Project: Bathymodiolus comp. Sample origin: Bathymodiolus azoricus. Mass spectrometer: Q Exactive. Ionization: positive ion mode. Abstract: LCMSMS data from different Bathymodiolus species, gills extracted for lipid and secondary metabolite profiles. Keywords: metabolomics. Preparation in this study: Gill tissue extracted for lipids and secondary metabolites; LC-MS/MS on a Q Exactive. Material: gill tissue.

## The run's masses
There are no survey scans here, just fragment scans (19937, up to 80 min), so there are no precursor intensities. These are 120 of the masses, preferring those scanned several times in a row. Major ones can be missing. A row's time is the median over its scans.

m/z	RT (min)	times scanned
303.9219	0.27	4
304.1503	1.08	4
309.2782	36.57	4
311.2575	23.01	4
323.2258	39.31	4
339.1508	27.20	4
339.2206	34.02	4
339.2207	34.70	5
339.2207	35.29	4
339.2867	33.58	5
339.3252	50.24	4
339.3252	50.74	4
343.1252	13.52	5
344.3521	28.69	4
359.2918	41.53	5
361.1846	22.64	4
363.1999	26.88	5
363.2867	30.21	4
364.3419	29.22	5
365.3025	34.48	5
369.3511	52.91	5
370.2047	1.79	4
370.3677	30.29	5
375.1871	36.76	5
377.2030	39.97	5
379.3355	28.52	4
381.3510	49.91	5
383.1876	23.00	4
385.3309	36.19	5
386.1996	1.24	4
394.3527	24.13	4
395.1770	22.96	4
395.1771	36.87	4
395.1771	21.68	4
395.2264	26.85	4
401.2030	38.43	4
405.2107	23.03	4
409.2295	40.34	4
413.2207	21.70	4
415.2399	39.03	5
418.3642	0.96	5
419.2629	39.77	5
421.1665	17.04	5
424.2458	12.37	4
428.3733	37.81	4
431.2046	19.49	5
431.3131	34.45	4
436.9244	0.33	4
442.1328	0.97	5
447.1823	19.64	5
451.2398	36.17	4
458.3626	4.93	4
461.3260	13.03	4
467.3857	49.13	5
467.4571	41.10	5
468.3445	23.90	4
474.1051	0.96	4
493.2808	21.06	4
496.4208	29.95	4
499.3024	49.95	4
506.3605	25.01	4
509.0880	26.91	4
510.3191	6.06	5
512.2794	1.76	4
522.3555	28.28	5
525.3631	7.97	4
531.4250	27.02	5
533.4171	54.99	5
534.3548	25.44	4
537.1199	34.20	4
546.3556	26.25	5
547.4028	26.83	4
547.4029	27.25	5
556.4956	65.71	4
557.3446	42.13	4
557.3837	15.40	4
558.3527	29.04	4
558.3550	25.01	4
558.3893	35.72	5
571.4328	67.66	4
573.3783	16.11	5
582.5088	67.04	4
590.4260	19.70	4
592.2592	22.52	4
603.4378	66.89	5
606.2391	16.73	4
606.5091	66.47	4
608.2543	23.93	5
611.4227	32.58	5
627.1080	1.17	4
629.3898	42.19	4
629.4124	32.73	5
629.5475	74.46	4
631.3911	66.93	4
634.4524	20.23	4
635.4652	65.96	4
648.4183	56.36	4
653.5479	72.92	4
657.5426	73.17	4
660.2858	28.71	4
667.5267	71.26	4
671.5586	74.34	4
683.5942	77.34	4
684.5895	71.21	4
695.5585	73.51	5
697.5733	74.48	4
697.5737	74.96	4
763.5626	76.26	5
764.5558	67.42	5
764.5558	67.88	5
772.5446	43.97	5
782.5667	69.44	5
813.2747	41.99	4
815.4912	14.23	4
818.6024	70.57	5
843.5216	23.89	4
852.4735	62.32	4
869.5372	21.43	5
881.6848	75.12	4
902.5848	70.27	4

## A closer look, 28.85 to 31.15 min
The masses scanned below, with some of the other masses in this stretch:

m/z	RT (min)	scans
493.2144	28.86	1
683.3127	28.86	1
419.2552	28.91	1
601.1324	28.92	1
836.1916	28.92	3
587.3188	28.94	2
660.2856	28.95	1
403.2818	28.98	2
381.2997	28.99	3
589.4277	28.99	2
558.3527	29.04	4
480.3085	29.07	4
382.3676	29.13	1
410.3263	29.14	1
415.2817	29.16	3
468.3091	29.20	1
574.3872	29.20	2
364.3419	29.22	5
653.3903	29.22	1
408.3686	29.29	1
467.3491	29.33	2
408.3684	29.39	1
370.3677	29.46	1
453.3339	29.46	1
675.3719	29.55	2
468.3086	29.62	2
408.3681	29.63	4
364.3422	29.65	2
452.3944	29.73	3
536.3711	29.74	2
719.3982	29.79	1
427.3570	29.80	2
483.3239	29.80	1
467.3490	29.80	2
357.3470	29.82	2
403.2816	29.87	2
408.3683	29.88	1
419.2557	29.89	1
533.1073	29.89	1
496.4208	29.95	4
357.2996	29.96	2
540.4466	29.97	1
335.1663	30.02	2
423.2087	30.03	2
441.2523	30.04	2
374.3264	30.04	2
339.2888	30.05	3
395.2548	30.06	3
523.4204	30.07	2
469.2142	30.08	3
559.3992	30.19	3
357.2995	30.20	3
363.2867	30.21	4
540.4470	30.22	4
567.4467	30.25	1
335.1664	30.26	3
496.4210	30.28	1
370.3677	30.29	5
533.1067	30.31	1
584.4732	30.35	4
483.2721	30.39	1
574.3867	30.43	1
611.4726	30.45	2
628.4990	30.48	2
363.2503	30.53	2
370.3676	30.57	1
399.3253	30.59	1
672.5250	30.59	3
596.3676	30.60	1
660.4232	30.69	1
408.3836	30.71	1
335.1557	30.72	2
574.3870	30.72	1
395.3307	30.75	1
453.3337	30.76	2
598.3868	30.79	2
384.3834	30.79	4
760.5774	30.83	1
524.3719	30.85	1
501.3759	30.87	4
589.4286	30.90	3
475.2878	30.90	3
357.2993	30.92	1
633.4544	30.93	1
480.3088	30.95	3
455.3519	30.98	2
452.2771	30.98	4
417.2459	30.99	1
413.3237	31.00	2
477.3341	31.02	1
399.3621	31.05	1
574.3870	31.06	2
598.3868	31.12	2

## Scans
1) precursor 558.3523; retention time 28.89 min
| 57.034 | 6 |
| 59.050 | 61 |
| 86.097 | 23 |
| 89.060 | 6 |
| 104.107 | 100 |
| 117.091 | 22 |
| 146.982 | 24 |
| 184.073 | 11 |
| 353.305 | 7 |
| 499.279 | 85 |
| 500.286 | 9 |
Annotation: Likely formula C27H54NO7P ([M+Na]+, ion C27H54NNaO7P+). Class: Glycerophospholipids.
Peaks:
- 57.034: C3H5O+
- 59.050: C3H7O+
- 86.097: C5H12N+
- 104.107: C5H14NO+
- 117.091: C6H13O2+
- 146.982: C2H5NaO4P+

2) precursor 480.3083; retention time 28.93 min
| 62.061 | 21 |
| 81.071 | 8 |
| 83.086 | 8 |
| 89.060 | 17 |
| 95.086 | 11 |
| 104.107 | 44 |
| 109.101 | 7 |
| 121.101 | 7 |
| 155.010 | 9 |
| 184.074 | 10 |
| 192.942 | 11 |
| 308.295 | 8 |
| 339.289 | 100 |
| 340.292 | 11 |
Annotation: The ion is C23H47NO7P+. Class: Glycerophospholipids.
Peaks:
- 62.061: C2H8NO+
- 81.071: C6H9+
- 83.086: C6H11+
- 89.060: C4H9O2+
- 95.086: C7H11+
- 104.107: C5H14NO+
- 109.101: C8H13+
- 121.101: C9H13+
- 184.074: C5H15NO4P+
- 308.295: C20H38NO+
- 339.289: C21H39O3+

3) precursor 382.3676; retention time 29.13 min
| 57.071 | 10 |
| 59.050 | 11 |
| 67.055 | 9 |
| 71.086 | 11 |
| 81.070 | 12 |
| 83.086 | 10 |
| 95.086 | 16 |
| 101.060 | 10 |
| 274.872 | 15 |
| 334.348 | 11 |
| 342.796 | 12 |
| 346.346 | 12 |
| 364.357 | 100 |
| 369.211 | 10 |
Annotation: Likely formula C24H47NO2 ([M+H]+, ion C24H48NO2+).
Peaks:
- 57.071: C4H9+
- 59.050: C3H7O+
- 67.055: C5H7+
- 71.086: C5H11+
- 81.070: C6H9+
- 83.086: C6H11+
- 95.086: C7H11+
- 101.060: C5H9O2+
- 334.348: C23H44N+ (loss of CH4O2)
- 346.346: C24H44N+ (loss of 2 H2O)
- 364.357: C24H46NO+ (loss of H2O)

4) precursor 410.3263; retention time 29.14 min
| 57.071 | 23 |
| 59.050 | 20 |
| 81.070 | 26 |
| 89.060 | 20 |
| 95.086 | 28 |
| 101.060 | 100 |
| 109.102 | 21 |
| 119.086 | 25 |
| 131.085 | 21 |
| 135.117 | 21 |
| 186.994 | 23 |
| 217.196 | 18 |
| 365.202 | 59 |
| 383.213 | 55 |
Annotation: Likely formula C24H40O4 ([M+NH4]+, ion C24H44NO4+).
Peaks:
- 57.071: C4H9+
- 59.050: C3H7O+
- 81.070: C6H9+
- 95.086: C7H11+
- 101.060: C5H9O2+
- 109.102: C8H13+
- 119.086: C9H11+
- 131.085: C10H11+
- 135.117: C10H15+
- 217.196: C16H25+

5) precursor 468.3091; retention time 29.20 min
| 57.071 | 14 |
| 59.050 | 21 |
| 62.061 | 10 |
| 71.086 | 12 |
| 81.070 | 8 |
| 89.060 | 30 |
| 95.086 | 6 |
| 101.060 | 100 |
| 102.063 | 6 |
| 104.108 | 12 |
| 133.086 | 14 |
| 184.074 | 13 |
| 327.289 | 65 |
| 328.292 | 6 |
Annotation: The ion is C22H47NO7P+. Class: Glycerophospholipids.
Peaks:
- 57.071: C4H9+
- 59.050: C3H7O+
- 62.061: C2H8NO+
- 71.086: C5H11+
- 81.070: C6H9+
- 89.060: C4H9O2+
- 95.086: C7H11+
- 101.060: C5H9O2+
- 104.108: C5H14NO+
- 133.086: C6H13O3+
- 184.074: C5H15NO4P+
- 327.289: C20H39O3+

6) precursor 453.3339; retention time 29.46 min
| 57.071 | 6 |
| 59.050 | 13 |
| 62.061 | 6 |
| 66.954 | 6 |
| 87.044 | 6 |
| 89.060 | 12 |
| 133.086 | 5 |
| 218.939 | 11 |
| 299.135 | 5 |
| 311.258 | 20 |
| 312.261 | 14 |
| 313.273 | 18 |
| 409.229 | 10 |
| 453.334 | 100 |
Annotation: Small ions: 89.060 C4H9O2+, 87.044 C4H7O2+, 59.050 C3H7O+, 57.071 C4H9+. Possible markers: 89.060 (polyethylene glycol unit).

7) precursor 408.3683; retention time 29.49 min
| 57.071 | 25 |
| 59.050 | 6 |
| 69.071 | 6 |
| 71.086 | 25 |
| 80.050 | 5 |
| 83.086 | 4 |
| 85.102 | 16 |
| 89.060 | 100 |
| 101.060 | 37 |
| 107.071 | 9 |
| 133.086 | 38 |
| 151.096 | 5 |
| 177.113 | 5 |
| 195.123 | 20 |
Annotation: Likely formula C22H46O5 ([M+NH4]+, ion C22H50NO5+). Class: Organooxygen compounds.
Peaks:
- 57.071: C4H9+
- 59.050: C3H7O+
- 69.071: C5H9+
- 71.086: C5H11+
- 83.086: C6H11+
- 85.102: C6H13+
- 101.060: C5H9O2+
- 107.071: C4H11O3+
- 151.096: C6H15O4+
- 195.123: C8H19O5+
Structure candidates for C22H46O5 [M+NH4]+, most likely first:
- 0.45 2-[2-[2-(2-tetradecoxyethoxy)ethoxy]ethoxy]ethanol, CCCCCCCCCCCCCCOCCOCCOCCOCCO
- 0.55 something else

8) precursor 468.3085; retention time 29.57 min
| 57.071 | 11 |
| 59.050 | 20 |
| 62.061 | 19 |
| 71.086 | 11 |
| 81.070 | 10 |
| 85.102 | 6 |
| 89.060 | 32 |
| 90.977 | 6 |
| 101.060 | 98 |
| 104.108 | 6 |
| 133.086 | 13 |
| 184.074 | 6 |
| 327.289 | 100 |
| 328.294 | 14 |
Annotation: The ion is C22H47NO7P+. Class: Glycerophospholipids.
Peaks:
- 57.071: C4H9+
- 59.050: C3H7O+
- 62.061: C2H8NO+
- 71.086: C5H11+
- 81.070: C6H9+
- 85.102: C6H13+
- 89.060: C4H9O2+
- 101.060: C5H9O2+
- 104.108: C5H14NO+
- 133.086: C6H13O3+
- 184.074: C5H15NO4P+

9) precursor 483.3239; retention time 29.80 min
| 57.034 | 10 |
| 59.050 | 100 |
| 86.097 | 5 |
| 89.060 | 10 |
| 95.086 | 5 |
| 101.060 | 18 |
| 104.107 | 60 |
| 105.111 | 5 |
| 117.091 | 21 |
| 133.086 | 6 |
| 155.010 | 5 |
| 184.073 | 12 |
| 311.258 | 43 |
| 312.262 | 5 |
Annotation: Small ions: 133.086 C6H13O3+, 117.091 C6H13O2+, 104.107 C5H14NO+, 101.060 C5H9O2+, 95.086 C7H11+, 89.060 C4H9O2+, 59.050 C3H7O+. Possible markers: 104.107 (choline).

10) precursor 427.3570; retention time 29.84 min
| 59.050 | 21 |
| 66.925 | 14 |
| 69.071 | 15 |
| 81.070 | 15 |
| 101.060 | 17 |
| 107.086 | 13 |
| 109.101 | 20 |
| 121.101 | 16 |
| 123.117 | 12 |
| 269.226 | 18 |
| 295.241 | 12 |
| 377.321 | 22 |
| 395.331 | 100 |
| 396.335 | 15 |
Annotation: The ion is C29H47O2+.
Peaks:
- 59.050: C3H7O+
- 69.071: C5H9+
- 81.070: C6H9+
- 101.060: C5H9O2+
- 107.086: C8H11+
- 109.101: C8H13+
- 121.101: C9H13+
- 123.117: C9H15+
- 377.321: C28H41+
- 395.331: C28H43O+ (loss of CH4O)

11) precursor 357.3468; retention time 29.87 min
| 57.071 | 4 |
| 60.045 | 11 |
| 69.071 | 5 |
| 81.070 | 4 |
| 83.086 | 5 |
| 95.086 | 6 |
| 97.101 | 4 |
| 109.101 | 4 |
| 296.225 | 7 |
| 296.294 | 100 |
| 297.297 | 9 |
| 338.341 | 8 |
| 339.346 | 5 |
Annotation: Small ions: 95.086 C7H11+, 69.071 C5H9+, 60.045 C2H6NO+.

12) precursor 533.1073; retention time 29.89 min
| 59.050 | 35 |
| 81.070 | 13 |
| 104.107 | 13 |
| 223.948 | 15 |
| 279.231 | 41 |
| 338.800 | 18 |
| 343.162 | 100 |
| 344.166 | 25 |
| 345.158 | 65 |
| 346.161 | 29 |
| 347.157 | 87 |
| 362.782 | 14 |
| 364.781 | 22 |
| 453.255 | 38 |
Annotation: Small ions: 104.107 C5H14NO+, 81.070 C6H9+.

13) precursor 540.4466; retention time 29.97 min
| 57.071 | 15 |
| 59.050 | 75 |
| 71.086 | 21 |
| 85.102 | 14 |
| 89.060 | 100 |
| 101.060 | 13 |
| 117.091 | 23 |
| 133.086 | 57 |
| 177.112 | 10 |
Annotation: [M+NH4]+ of C28H58O8; a weak lead is CCCCCCCCCCCCCCOCCOCCOCCOCCOCCOCCOCCO or something close to it. Class: Organooxygen compounds.
Peaks:
- 57.071: C4H9+
- 59.050: C3H7O+
- 71.086: C5H11+
- 85.102: C6H13+
- 101.060: C5H9O2+
- 117.091: C6H13O2+
Structure candidates for C28H58O8 [M+NH4]+, most likely first:
- 0.29 CCCCCCCCCCCCCCOCCOCCOCCOCCOCCOCCOCCO
- 0.17 CCCCCCCCCCCCOCC(C)OCC(C)OCCOCCOCCOCCOCCO
- 0.10 CCCCCCCCCCCCCOCC(C)OCCOCCOCCOCCOCCOCCO
- 0.44 something else

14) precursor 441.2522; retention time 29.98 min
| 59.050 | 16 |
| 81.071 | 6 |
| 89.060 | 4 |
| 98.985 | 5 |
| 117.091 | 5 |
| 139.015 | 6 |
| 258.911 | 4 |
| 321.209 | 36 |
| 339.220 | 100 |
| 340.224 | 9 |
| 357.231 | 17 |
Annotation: Small ions: 117.091 C6H13O2+, 81.071 C6H9+, 59.050 C3H7O+.

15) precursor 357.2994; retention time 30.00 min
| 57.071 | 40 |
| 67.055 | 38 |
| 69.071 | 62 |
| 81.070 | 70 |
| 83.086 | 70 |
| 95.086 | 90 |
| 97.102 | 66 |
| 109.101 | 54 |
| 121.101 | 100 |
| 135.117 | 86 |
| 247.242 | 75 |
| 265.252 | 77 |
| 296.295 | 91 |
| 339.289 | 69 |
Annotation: C21H40O4, seen as [M+H]+: MG 18:1. Compound class: monoacylglycerol.
Peaks:
- 57.071: C4H9+
- 67.055: C5H7+
- 69.071: C5H9+
- 81.070: C6H9+
- 83.086: C6H11+
- 95.086: C7H11+
- 97.102: C7H13+
- 109.101: C8H13+
- 121.101: C9H13+
- 135.117: C10H15+
- 247.242: C18H31+
- 339.289: C21H39O3+ (loss of H2O)

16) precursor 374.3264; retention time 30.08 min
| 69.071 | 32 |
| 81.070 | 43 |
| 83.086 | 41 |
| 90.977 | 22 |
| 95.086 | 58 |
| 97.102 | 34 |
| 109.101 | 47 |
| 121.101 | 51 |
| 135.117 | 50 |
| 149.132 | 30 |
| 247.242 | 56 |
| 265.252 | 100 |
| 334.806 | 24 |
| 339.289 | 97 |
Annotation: Elutes with scan 15, and together they fit one molecule, C21H40O4, as [M+H]+ there and [M+NH4]+ here. The ion is then C21H44NO4+.
Peaks:
- 69.071: C5H9+
- 81.070: C6H9+
- 83.086: C6H11+
- 95.086: C7H11+
- 97.102: C7H13+
- 109.101: C8H13+
- 121.101: C9H13+
- 135.117: C10H15+
- 149.132: C11H17+
- 247.242: C18H31+
- 265.252: C18H33O+

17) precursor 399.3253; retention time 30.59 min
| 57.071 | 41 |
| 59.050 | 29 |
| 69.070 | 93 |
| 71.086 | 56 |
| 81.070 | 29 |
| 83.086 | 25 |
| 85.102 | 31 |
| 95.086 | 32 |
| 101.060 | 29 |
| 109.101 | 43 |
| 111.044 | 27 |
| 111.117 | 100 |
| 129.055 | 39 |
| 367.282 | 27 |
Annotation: The ion is C27H43O2+.
Peaks:
- 57.071: C4H9+
- 59.050: C3H7O+
- 69.070: C5H9+
- 71.086: C5H11+
- 81.070: C6H9+
- 83.086: C6H11+
- 85.102: C6H13+
- 95.086: C7H11+
- 101.060: C5H9O2+
- 109.101: C8H13+
- 111.044: C6H7O2+
- 111.117: C8H15+

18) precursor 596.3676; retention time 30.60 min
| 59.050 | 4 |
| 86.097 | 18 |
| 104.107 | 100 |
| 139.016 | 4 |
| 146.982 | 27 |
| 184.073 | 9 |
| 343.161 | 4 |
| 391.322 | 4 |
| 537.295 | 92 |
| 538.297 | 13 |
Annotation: Tentatively the lipid LPC 22:3 (C30H56NO7P, [M+Na]+).
Peaks:
- 59.050: C3H7O+
- 86.097: C5H12N+
- 104.107: C5H14NO+
- 146.982: C2H5NaO4P+
- 391.322: C25H43O3+

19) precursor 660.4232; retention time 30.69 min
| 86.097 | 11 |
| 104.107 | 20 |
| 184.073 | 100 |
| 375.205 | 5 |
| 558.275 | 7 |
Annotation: Small ions: 104.107 C5H14NO+, 86.097 C5H12N+. Possible markers: 104.107 (choline).

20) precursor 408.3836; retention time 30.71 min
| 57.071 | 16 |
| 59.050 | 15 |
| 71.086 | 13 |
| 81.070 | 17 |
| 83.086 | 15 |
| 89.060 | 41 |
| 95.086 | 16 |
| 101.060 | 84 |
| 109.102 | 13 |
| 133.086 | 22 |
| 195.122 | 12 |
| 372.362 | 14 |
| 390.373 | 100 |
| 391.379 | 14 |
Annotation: Best ion formula, uncertain: C26H50NO2+.
Peaks:
- 57.071: C4H9+
- 59.050: C3H7O+
- 71.086: C5H11+
- 81.070: C6H9+
- 83.086: C6H11+
- 95.086: C7H11+
- 101.060: C5H9O2+
- 109.102: C8H13+
- 372.362: C26H46N+ (loss of 2 H2O)
- 390.373: C26H48NO+ (loss of H2O)

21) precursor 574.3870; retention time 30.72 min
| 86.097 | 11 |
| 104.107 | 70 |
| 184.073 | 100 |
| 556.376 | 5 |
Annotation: Likely formula C30H56NO7P ([M+H]+, ion C30H57NO7P+). Class: Glycerophospholipids.
Peaks:
- 86.097: C5H12N+
- 104.107: C5H14NO+
- 184.073: C5H15NO4P+
- 556.376: C30H55NO6P+ (loss of H2O)

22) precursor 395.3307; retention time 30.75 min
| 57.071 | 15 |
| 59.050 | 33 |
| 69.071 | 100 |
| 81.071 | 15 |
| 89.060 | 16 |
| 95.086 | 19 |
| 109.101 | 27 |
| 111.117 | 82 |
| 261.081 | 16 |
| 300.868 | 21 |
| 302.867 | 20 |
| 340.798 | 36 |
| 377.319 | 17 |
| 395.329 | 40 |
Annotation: Best ion formula, uncertain: C28H43O+.
Peaks:
- 57.071: C4H9+
- 59.050: C3H7O+
- 69.071: C5H9+
- 81.071: C6H9+
- 95.086: C7H11+
- 109.101: C8H13+
- 111.117: C8H15+
- 395.329: precursor

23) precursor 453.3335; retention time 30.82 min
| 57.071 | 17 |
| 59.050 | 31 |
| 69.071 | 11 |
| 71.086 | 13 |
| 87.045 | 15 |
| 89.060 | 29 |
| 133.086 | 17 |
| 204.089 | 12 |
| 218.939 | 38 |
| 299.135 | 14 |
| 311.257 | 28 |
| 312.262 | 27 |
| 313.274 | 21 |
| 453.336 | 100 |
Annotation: Small ions: 133.086 C6H13O3+, 89.060 C4H9O2+, 87.045 C4H7O2+, 71.086 C5H11+, 69.071 C5H9+, 57.071 C4H9+. Possible markers: 133.086 (polyethylene glycol unit), 89.060 (polyethylene glycol unit).

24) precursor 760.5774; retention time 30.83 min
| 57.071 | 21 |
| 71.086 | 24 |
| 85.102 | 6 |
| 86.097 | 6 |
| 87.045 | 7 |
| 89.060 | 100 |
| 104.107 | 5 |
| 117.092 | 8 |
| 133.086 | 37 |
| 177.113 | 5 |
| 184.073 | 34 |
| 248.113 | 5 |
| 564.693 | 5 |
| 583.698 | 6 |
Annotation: Small ions: 133.086 C6H13O3+, 117.092 C6H13O2+, 89.060 C4H9O2+, 87.045 C4H7O2+, 86.097 C5H12N+, 85.102 C6H13+, 71.086 C5H11+, 57.071 C4H9+. Possible markers: 133.086 (polyethylene glycol unit), 89.060 (polyethylene glycol unit).

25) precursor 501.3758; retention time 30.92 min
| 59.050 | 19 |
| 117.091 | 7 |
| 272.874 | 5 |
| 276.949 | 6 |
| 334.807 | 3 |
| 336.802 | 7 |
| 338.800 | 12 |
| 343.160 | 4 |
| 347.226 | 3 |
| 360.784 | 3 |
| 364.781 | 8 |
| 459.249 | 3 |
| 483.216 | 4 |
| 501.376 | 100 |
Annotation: Best ion formula, uncertain: C26H54NaO7+. This ion alone may not settle the call.

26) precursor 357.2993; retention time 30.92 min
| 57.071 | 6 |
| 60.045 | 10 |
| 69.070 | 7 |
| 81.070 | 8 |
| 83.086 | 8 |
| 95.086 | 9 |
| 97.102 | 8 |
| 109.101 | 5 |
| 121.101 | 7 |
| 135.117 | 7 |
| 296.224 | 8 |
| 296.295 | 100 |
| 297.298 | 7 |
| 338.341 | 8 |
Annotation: The ion is C21H41O4+.

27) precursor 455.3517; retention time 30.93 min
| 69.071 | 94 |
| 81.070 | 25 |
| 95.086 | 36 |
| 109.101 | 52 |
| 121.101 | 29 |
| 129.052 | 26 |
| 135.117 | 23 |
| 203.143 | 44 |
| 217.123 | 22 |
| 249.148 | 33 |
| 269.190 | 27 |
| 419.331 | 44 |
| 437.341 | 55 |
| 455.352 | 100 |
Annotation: The ion is C30H47O3+.
Peaks:
- 69.071: C5H9+
- 81.070: C6H9+
- 95.086: C7H11+
- 109.101: C8H13+
- 121.101: C9H13+
- 135.117: C10H15+
- 203.143: C14H19O+
- 217.123: C14H17O2+
- 269.190: C19H25O+
- 419.331: C30H43O+ (loss of 2 H2O)
- 437.341: C30H45O2+ (loss of H2O)
- 455.352: precursor

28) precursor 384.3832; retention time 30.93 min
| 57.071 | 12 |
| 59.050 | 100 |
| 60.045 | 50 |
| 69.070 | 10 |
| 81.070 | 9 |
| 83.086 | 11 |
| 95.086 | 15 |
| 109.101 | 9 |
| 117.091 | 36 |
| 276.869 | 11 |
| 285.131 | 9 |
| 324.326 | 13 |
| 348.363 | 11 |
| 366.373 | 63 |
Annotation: Likely formula C24H49NO2 ([M+H]+, ion C24H50NO2+).
Peaks:
- 57.071: C4H9+
- 59.050: C3H7O+
- 60.045: C2H6NO+
- 69.070: C5H9+
- 81.070: C6H9+
- 83.086: C6H11+
- 95.086: C7H11+
- 109.101: C8H13+
- 117.091: C6H13O2+
- 324.326: C21H42NO+ (loss of C3H8O)
- 348.363: C24H46N+ (loss of 2 H2O)
- 366.373: C24H48NO+ (loss of H2O)

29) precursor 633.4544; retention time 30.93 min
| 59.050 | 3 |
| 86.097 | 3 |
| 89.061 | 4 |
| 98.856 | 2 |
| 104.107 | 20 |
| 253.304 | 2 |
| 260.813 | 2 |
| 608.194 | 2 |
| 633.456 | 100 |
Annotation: Small ions: 104.107 C5H14NO+, 89.061 C4H9O2+, 86.097 C5H12N+. Possible markers: 104.107 (choline), 89.061 (polyethylene glycol unit), 86.097 (leucine or isoleucine immonium).

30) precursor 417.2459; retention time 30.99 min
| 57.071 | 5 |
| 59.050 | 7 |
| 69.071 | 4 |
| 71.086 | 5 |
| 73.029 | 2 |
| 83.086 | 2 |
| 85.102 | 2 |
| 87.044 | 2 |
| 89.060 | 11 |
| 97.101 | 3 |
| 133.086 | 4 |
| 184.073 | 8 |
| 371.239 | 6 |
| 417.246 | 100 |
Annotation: Small ions: 133.086 C6H13O3+, 97.101 C7H13+, 89.060 C4H9O2+, 87.044 C4H7O2+, 85.102 C6H13+, 83.086 C6H11+, 73.029 C3H5O2+, 71.086 C5H11+, 69.071 C5H9+, 59.050 C3H7O+, 57.071 C4H9+. Possible markers: 133.086 (polyethylene glycol unit), 89.060 (polyethylene glycol unit).

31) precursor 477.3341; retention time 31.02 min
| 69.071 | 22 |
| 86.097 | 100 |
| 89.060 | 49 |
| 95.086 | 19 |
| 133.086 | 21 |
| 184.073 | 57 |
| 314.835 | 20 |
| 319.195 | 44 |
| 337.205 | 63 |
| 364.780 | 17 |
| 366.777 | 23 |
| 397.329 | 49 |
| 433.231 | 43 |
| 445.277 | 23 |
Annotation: Small ions: 133.086 C6H13O3+, 95.086 C7H11+, 89.060 C4H9O2+, 86.097 C5H12N+, 69.071 C5H9+. Possible markers: 133.086 (polyethylene glycol unit), 89.060 (polyethylene glycol unit).

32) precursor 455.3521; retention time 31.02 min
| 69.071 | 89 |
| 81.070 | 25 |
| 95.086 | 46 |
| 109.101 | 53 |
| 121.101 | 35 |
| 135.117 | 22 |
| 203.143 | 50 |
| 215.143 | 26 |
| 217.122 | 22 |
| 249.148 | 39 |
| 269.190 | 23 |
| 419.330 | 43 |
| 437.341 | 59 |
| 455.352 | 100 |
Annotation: The ion is C30H47O3+.
Peaks:
- 69.071: C5H9+
- 81.070: C6H9+
- 95.086: C7H11+
- 109.101: C8H13+
- 121.101: C9H13+
- 135.117: C10H15+
- 203.143: C14H19O+
- 215.143: C15H19O+
- 217.122: C14H17O2+
- 269.190: C19H25O+
- 419.330: C30H43O+ (loss of 2 H2O)
- 437.341: C30H45O2+ (loss of H2O)
- 455.352: precursor

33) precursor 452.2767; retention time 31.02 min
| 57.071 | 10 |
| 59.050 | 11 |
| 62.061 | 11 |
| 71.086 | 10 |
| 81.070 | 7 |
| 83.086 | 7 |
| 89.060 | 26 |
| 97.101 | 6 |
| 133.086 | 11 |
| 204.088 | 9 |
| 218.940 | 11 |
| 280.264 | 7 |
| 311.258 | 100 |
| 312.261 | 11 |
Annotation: [M+H]+ of LPE 16:1, C21H42NO7P (rule-based lipid annotation).
Peaks:
- 57.071: C4H9+
- 59.050: C3H7O+
- 62.061: C2H8NO+
- 71.086: C5H11+
- 81.070: C6H9+
- 83.086: C6H11+
- 89.060: C4H9O2+
- 97.101: C7H13+
- 133.086: C6H13O3+
- 280.264: C18H34NO+
- 311.258: C19H35O3+

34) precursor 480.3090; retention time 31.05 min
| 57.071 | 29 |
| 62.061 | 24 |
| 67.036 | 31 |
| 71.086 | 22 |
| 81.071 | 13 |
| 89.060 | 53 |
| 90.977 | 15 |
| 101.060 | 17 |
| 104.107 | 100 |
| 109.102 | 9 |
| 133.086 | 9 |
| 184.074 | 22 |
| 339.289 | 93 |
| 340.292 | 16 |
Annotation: The ion is C23H47NO7P+. Class: Glycerophospholipids.
Peaks:
- 57.071: C4H9+
- 62.061: C2H8NO+
- 71.086: C5H11+
- 81.071: C6H9+
- 89.060: C4H9O2+
- 101.060: C5H9O2+
- 104.107: C5H14NO+
- 109.102: C8H13+
- 133.086: C6H13O3+
- 184.074: C5H15NO4P+

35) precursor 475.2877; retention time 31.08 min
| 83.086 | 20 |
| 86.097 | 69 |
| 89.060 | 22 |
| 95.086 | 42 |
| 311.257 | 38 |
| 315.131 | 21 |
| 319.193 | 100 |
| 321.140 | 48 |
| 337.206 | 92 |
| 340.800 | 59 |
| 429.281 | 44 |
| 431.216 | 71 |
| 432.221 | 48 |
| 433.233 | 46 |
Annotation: Small ions: 95.086 C7H11+, 89.060 C4H9O2+, 86.097 C5H12N+, 83.086 C6H11+. Possible markers: 89.060 (polyethylene glycol unit).

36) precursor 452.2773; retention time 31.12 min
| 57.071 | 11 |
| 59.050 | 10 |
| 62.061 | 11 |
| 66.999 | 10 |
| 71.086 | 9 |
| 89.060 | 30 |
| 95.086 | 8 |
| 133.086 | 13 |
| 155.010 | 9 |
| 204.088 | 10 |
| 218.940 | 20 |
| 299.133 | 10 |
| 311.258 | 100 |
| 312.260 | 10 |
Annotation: The ion is C21H43NO7P+. Class: Glycerophospholipids.
Peaks:
- 57.071: C4H9+
- 59.050: C3H7O+
- 62.061: C2H8NO+
- 71.086: C5H11+
- 89.060: C4H9O2+
- 95.086: C7H11+
- 133.086: C6H13O3+
- 155.010: C3H8O5P+
- 311.258: C19H35O3+

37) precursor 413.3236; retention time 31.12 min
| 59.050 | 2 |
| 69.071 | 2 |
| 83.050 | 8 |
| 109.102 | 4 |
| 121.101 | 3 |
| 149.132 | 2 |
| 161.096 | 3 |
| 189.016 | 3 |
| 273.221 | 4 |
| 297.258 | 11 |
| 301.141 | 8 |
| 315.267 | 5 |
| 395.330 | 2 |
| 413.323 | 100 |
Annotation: Small ions: 149.132 C11H17+, 121.101 C9H13+, 109.102 C8H13+, 83.050 C5H7O+, 69.071 C5H9+.

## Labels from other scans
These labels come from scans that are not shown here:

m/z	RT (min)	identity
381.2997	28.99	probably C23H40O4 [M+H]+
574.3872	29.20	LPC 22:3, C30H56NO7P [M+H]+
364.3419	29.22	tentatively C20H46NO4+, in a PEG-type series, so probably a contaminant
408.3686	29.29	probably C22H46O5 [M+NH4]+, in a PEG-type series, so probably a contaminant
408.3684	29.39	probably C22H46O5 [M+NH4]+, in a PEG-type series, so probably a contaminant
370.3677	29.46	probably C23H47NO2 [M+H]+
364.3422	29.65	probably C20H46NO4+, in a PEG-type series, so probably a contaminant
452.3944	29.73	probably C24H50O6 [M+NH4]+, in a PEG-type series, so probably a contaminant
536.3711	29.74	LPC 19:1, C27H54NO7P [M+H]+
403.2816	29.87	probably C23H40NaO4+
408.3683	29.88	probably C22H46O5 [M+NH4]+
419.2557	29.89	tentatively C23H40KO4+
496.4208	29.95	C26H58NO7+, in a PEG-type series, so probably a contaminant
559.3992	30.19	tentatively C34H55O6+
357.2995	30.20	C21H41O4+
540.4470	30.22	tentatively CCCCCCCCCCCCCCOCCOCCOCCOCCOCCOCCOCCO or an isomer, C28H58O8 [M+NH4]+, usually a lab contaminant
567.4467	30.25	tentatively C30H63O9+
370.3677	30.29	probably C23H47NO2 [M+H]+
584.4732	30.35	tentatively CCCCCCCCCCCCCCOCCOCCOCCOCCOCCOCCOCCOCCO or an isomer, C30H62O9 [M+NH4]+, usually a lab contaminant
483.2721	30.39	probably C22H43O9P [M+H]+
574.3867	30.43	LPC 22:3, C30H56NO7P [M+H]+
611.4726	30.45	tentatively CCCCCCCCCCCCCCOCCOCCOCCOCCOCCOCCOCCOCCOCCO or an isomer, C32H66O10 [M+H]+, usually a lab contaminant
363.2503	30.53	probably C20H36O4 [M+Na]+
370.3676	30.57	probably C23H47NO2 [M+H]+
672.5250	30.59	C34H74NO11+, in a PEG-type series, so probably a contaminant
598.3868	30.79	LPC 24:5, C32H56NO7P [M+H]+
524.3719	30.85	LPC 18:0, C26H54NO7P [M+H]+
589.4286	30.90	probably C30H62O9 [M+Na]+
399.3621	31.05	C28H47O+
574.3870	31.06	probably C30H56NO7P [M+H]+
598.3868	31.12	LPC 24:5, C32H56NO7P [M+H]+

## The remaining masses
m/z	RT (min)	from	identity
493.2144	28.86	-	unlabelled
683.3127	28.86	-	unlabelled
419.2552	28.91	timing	probably [M+K]+ of the molecule that gives 381.2997 (C23H40O4)
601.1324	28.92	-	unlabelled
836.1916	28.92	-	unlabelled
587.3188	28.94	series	probably a PEG-type polymer or detergent, one of a series 44.026 Da apart in neutral mass
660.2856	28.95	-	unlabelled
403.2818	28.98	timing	probably [M+Na]+ of the molecule that gives 381.2997 (C23H40O4)
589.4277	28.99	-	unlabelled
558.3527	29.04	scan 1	probably C27H54NO7P [M+Na]+
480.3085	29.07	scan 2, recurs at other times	C23H47NO7P+ (perhaps background, or a peak's tail)
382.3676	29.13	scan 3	probably C24H47NO2 [M+H]+
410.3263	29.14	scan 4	probably C24H40O4 [M+NH4]+
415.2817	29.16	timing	probably [M+Na]+ of the molecule that gives 410.3263 (C24H40O4)
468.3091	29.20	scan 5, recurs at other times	C22H47NO7P+ (perhaps background, or a peak's tail)
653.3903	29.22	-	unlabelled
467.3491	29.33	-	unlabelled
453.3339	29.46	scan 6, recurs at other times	unlabelled (perhaps background, or a peak's tail)
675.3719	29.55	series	probably a PEG-type polymer or detergent, one of a series 44.026 Da apart in neutral mass
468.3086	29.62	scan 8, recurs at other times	C22H47NO7P+ (perhaps background, or a peak's tail)
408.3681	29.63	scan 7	probably C22H46O5 [M+NH4]+, in a PEG-type series, so probably a contaminant
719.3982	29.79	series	probably a PEG-type polymer or detergent, one of a series 44.026 Da apart in neutral mass
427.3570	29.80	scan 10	C29H47O2+
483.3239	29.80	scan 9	unlabelled
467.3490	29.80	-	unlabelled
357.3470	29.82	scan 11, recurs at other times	unlabelled (perhaps background, or a peak's tail)
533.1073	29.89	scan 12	unlabelled
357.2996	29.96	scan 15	putatively MG 18:1, C21H40O4 [M+H]+
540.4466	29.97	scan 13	tentatively CCCCCCCCCCCCCCOCCOCCOCCOCCOCCOCCOCCO or an isomer, C28H58O8 [M+NH4]+, usually a lab contaminant
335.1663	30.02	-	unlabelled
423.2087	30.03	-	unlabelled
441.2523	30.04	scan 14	unlabelled
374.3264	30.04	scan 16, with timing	probably [M+NH4]+ of the molecule that gives 357.2996 (putatively MG 18:1)
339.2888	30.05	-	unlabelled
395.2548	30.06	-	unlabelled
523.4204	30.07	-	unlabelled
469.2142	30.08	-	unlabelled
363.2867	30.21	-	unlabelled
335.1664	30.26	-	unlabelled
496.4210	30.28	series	probably a PEG-type polymer or detergent, one of a series 44.026 Da apart in neutral mass
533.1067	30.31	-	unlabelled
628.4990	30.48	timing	probably [M+NH4]+ of the molecule that gives 611.4726 (tentatively CCCCCCCCCCCCCCOCCOCCOCCOCCOCCOCCOCCOCCOCCO or an isomer), usually a lab contaminant
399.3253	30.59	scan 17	C27H43O2+
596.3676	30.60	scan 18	tentatively LPC 22:3, C30H56NO7P [M+Na]+
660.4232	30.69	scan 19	unlabelled
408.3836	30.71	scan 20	tentatively C26H50NO2+
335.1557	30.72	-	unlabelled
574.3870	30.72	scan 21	probably C30H56NO7P [M+H]+
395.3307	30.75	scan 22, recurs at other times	tentatively C28H43O+ (perhaps background, or a peak's tail)
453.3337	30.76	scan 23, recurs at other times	unlabelled (perhaps background, or a peak's tail)
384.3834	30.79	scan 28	probably C24H49NO2 [M+H]+
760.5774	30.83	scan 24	unlabelled
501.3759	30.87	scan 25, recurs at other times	tentatively C26H54NaO7+ (perhaps background, or a peak's tail)
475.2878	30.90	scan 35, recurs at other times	unlabelled (perhaps background, or a peak's tail)
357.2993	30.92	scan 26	probably C21H41O4+
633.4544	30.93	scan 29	unlabelled
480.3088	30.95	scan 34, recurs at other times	C23H47NO7P+ (perhaps background, or a peak's tail)
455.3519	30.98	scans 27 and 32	C30H47O3+
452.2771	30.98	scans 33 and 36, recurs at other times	LPE 16:1, C21H42NO7P [M+H]+ (perhaps background, or a peak's tail)
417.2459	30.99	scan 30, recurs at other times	unlabelled (perhaps background, or a peak's tail)
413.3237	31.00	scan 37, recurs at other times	unlabelled (perhaps background, or a peak's tail)
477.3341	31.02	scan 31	unlabelled

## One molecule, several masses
- At 28.99 min, 3 masses probably come from one molecule, C23H40O4: 381.2997 [M+H]+, 403.2818 [M+Na]+ and 419.2552 [M+K]+.
- At 29.14 min, 2 masses probably come from one molecule, C24H40O4: 410.3263 [M+NH4]+ and 415.2817 [M+Na]+.
- At 29.96 min, 2 masses probably come from one molecule, putatively MG 18:1 (C21H40O4): 357.2996 [M+H]+ and 374.3264 [M+NH4]+.
- At 30.45 min, 2 masses probably come from one molecule, tentatively CCCCCCCCCCCCCCOCCOCCOCCOCCOCCOCCOCCOCCOCCO or an isomer (C32H66O10), usually a lab contaminant: 611.4726 [M+H]+ and 628.4990 [M+NH4]+.